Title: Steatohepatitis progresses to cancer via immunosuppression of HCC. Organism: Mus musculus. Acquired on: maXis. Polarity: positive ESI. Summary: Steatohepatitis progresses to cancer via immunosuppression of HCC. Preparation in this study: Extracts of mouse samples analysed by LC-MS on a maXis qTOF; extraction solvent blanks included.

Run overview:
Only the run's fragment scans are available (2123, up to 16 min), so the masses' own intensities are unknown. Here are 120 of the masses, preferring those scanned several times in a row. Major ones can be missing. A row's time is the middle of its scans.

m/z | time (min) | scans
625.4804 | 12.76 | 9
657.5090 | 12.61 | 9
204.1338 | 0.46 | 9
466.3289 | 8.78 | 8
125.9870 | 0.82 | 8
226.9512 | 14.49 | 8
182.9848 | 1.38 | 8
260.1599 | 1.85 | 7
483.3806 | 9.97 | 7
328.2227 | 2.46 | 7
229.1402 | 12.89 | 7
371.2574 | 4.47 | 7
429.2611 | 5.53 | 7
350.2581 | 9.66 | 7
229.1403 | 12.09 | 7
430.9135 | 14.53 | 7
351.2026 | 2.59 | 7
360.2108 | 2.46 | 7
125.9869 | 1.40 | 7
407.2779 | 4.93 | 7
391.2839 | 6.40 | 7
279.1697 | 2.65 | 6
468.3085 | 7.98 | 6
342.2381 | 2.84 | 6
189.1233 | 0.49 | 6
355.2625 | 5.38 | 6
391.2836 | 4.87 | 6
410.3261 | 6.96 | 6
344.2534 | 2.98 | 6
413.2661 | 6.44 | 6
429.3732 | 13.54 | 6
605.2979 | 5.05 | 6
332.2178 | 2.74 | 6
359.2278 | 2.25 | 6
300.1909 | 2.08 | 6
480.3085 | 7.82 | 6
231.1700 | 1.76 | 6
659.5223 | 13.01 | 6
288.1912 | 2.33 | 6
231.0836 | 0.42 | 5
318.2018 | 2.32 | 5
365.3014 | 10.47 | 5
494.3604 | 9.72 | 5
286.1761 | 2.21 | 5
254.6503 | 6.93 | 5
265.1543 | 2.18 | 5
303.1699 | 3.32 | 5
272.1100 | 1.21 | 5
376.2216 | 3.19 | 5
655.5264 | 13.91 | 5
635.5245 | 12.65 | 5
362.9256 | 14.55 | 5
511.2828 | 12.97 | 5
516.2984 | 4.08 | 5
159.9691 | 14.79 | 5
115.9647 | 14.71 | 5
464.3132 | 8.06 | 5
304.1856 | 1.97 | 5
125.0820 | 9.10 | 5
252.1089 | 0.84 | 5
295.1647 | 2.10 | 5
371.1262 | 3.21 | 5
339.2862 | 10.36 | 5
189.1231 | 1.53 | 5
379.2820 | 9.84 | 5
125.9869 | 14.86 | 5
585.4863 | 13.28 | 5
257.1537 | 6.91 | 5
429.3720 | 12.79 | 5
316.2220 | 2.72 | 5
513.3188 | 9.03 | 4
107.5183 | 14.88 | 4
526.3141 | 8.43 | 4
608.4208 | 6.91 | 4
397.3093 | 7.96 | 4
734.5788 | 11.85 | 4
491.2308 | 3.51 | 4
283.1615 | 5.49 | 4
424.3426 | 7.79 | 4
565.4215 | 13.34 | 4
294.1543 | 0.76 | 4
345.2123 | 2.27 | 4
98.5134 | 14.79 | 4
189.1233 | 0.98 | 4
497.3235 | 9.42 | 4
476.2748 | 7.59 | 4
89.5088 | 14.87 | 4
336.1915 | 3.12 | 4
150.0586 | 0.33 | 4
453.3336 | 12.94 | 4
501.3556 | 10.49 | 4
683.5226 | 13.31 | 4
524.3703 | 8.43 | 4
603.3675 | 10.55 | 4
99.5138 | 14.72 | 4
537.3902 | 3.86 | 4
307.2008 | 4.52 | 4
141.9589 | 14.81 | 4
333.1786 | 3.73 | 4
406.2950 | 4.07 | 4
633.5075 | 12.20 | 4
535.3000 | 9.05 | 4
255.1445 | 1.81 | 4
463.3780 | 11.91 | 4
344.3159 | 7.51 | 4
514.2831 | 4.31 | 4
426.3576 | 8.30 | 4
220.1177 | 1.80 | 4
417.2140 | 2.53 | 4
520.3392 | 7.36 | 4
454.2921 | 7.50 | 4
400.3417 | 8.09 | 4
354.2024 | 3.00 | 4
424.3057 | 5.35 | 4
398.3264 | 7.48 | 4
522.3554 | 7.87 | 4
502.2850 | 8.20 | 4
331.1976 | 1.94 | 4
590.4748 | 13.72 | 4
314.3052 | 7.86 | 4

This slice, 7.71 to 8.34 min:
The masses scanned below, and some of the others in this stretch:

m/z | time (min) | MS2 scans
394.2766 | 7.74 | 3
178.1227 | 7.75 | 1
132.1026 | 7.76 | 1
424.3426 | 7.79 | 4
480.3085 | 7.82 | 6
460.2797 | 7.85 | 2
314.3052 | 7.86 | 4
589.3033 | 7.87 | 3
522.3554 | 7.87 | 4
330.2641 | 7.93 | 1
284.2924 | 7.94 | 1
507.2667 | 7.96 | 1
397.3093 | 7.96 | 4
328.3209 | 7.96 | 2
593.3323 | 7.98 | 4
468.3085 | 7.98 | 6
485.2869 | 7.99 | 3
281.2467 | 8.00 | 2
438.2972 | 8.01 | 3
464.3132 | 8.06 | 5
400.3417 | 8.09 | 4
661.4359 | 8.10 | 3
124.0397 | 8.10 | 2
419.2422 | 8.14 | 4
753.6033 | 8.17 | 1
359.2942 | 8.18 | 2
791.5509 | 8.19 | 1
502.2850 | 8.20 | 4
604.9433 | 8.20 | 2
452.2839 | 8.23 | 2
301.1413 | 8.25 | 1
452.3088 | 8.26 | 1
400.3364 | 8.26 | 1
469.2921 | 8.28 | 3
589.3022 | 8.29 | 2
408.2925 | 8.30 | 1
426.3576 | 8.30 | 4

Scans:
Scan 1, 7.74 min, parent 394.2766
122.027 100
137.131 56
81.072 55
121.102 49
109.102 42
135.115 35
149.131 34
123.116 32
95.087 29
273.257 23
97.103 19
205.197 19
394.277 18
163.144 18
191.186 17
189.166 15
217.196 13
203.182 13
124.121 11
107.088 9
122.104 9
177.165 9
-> Ion formula C23H40NO2S+; adduct and structure open. This scan alone may not settle the call.

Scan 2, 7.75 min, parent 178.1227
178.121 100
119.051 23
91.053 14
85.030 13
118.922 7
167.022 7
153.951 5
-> Losses from the precursor: C3H9N to 119.051.

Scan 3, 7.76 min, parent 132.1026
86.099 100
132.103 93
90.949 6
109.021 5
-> Ion formula C6H14NO2+; adduct and structure open. This scan alone may not settle the call.

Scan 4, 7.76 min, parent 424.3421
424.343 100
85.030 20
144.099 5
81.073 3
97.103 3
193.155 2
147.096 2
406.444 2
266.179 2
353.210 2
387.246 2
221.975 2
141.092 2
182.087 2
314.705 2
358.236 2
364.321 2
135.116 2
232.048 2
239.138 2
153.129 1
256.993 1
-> Ion formula C25H46NO4+; adduct and structure open.

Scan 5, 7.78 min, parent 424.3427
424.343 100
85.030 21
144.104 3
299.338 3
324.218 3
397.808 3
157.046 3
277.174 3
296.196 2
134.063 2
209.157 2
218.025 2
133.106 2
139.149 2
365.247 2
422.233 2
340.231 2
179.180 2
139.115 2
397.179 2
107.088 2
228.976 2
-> Ion formula C25H46NO4+; adduct and structure open. This scan alone may not settle the call.

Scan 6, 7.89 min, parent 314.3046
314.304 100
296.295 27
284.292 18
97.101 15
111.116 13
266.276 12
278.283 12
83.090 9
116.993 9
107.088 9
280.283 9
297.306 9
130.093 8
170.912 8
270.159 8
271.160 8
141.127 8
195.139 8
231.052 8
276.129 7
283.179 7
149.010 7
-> Losses from the precursor: H2O to 296.295. Low-mass fragments fit 97.101 C7H13+.

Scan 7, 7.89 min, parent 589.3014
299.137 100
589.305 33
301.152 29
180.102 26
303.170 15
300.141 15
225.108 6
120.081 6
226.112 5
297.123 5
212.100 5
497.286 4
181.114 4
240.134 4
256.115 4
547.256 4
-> Ion formula probably C33H41N4O6+. Estimated probability 0.59. Likely class: Tetrapyrroles and derivatives.
Peaks: 120.081: C8H10N+; 180.102: C10H14NO2+; 225.108: C7H17N2O6+; 240.134: C11H18N3O3+; 297.123: C17H17N2O3+; 299.137: C12H19N4O5+; 301.152: C12H21N4O5+; 303.170: C17H23N2O3+; 547.256: C30H35N4O6+ loss of C3H6; 589.305: C33H41N4O6+ (precursor)

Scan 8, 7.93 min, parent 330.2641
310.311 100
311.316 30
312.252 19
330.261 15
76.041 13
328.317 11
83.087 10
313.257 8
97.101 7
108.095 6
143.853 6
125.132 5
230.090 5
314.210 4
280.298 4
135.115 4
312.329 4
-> Ion formula C18H36NO4+; adduct and structure open. This scan alone may not settle the call. Some main peaks are unassigned, so the spectrum may be mixed.

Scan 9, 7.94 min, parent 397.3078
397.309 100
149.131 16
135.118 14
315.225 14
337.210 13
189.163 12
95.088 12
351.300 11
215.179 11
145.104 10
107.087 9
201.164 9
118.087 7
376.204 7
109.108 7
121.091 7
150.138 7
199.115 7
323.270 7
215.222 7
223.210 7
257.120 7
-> Ion formula C27H41O2+; adduct and structure open. This scan alone may not settle the call.

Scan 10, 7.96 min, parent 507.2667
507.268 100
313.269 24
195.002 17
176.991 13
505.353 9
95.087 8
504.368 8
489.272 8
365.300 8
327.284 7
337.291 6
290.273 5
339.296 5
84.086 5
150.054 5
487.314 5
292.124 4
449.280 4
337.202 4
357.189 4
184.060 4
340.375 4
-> Ion formula C22H45NaO9P+; adduct and structure open. This scan alone may not settle the call.

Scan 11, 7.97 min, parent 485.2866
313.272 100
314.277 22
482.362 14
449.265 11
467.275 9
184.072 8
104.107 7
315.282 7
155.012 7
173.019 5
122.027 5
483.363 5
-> Ion formula C22H46O9P+; adduct and structure open. This scan alone may not settle the call.

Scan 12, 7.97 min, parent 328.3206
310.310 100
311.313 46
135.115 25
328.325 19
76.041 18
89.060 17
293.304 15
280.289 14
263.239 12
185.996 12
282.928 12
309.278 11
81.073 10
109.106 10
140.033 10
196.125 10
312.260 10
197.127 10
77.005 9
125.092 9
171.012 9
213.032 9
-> Ion formula C20H42NO2+; adduct and structure open.

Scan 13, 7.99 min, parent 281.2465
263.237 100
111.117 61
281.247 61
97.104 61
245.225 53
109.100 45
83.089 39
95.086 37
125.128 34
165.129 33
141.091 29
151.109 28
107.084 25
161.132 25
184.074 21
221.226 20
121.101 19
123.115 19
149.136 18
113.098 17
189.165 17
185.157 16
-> Ion formula C18H33O2+; adduct and structure open.

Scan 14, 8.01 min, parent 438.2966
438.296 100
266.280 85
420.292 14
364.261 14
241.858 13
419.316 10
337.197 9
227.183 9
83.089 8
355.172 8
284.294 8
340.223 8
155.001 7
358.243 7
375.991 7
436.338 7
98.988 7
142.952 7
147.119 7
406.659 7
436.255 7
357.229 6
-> Ion formula probably C21H45NO6P+.

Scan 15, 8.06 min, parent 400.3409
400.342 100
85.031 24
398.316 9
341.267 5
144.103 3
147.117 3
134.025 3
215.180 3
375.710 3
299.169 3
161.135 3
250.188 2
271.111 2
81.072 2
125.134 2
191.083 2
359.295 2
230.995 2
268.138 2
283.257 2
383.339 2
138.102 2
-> Ion formula C23H46NO4+; adduct and structure open.

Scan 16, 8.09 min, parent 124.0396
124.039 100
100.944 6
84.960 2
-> Ion formula probably C6H6NO2+. This scan alone may not settle the call.

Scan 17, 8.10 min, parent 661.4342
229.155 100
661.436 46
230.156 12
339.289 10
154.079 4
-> Ion formula probably C36H61N4O5S+. This scan alone may not settle the call. Estimated probability 0.78.
Peaks: 229.155: C11H21N2O3+; 339.289: C21H39O3+; 661.436: C36H61N4O5S+ (precursor)

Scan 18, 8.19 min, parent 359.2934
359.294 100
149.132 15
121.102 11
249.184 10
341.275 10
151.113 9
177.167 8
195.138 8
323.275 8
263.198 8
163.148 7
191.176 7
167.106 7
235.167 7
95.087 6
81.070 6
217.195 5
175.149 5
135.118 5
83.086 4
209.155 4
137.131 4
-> Ion formula C24H39O2+; adduct and structure open.

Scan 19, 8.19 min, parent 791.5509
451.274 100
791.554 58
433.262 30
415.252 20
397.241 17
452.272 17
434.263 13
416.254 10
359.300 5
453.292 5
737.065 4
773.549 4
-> Ion formula probably C44H81NaO8P+. Another ion of the same compound would help confirm this.

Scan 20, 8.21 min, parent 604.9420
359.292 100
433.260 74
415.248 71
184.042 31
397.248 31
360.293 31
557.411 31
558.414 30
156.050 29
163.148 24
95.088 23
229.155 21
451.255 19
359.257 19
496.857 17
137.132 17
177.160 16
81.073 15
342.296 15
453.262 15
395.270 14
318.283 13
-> Low-mass fragments fit 163.148 C12H19+, 137.132 C10H17+.

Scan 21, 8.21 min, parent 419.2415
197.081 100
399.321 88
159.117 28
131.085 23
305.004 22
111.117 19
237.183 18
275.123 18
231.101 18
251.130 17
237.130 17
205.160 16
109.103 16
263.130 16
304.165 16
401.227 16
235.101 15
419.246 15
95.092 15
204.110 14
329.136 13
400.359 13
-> Ion formula probably C24H35O6+. This scan alone may not settle the call.

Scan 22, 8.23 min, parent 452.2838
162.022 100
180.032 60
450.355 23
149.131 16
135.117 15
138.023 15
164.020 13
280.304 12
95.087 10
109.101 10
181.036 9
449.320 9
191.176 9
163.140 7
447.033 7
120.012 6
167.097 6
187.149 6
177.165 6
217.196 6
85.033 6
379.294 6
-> Ion formula probably C25H42NO4S+. This scan alone may not settle the call. Estimated probability 0.52.
Peaks: 109.101: C8H13+; 120.012: C3H6NO2S+; 135.117: C10H15+; 138.023: C3H8NO3S+; 162.022: C5H8NO3S+; 180.032: C5H10NO4S+; 187.149: C14H19+; 217.196: C16H25+

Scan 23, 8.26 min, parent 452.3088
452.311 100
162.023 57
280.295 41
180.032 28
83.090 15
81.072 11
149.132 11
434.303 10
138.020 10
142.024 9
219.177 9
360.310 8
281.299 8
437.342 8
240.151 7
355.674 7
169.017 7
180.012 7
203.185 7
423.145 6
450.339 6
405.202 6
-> Low-mass fragments fit 149.132 C11H17+.

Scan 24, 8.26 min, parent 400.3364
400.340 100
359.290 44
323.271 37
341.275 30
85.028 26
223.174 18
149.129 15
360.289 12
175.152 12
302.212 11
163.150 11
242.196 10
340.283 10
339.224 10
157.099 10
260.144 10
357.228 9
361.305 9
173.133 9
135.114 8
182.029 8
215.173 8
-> Low-mass fragments fit 173.133 C13H17+, 85.028 C4H5O2+.

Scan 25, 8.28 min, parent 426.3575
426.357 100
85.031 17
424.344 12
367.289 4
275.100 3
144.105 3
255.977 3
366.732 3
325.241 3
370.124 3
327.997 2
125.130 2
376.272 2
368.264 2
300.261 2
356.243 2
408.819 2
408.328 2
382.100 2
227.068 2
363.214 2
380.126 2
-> Ion formula probably C25H48NO4+.

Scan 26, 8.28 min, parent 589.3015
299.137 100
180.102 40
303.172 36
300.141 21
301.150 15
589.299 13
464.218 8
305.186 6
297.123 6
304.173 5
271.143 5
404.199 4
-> Tentatively C=CC1=C(C)C(Cc2[nH]c(Cc3[nH]c(C=C4NC(=O)C(C)=C4CC)c(C)c3CCC(=O)O)c(CCC(=O)O)c2C)NC1=O or a related isomer (C33H40N4O6, [M+H]+). Estimated probability 0.51.
Peaks: 180.102: C10H14NO2+; 297.123: C17H17N2O3+; 301.150: C12H21N4O5+; 303.172: C17H23N2O3+; 305.186: C17H25N2O3+; 404.199: C24H26N3O3+; 464.218: C26H30N3O5+; 589.299: C33H41N4O6+ (precursor)

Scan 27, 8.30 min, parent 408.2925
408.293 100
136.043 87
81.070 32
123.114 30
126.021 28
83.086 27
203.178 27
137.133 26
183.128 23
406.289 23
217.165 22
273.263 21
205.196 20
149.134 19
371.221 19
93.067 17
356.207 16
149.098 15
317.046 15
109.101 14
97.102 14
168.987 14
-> Ion formula C24H42NO2S+; adduct and structure open. This scan alone may not settle the call.

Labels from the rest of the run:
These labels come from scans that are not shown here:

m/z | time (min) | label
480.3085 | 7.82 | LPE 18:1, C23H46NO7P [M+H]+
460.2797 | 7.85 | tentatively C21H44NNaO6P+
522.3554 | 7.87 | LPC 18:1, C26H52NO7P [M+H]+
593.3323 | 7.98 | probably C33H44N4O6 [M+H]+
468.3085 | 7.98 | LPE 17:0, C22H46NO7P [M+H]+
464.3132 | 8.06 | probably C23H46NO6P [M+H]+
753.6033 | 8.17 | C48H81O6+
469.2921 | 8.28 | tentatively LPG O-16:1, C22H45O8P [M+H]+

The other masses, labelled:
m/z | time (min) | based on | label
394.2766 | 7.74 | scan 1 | probably C23H40NO2S+
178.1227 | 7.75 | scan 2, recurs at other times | unknown (perhaps background, or a peak's tail)
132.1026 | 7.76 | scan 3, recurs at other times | probably C6H14NO2+ (perhaps background, or a peak's tail)
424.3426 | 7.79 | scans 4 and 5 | probably C25H46NO4+
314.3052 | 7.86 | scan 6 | unknown
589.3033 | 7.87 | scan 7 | tentatively C33H41N4O6+
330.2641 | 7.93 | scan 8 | probably C18H36NO4+ (the spectrum may be mixed)
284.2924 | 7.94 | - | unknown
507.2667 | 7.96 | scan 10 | probably C22H45NaO9P+
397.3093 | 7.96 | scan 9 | probably C27H41O2+
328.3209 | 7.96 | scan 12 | probably C20H42NO2+
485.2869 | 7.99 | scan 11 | probably C22H46O9P+
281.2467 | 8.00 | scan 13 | probably C18H33O2+
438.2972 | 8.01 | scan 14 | tentatively C21H45NO6P+
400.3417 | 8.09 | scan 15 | probably C23H46NO4+
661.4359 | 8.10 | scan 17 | tentatively C36H61N4O5S+
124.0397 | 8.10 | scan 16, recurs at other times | tentatively C6H6NO2+ (perhaps background, or a peak's tail)
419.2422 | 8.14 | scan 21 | tentatively C24H35O6+
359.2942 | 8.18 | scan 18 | probably C24H39O2+
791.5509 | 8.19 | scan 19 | tentatively C44H81NaO8P+
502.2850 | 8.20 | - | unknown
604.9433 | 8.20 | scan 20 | unknown
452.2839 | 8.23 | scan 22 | tentatively C25H42NO4S+
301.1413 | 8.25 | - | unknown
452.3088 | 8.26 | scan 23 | unknown
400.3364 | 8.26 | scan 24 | unknown
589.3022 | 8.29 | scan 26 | tentatively C=CC1=C(C)C(Cc2[nH]c(Cc3[nH]c(C=C4NC(=O)C(C)=C4CC)c(C)c3CCC(=O)O)c(CCC(=O)O)c2C)NC1=O or an isomer, C33H40N4O6 [M+H]+
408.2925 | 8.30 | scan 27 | probably C24H42NO2S+
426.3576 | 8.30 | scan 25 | tentatively C25H48NO4+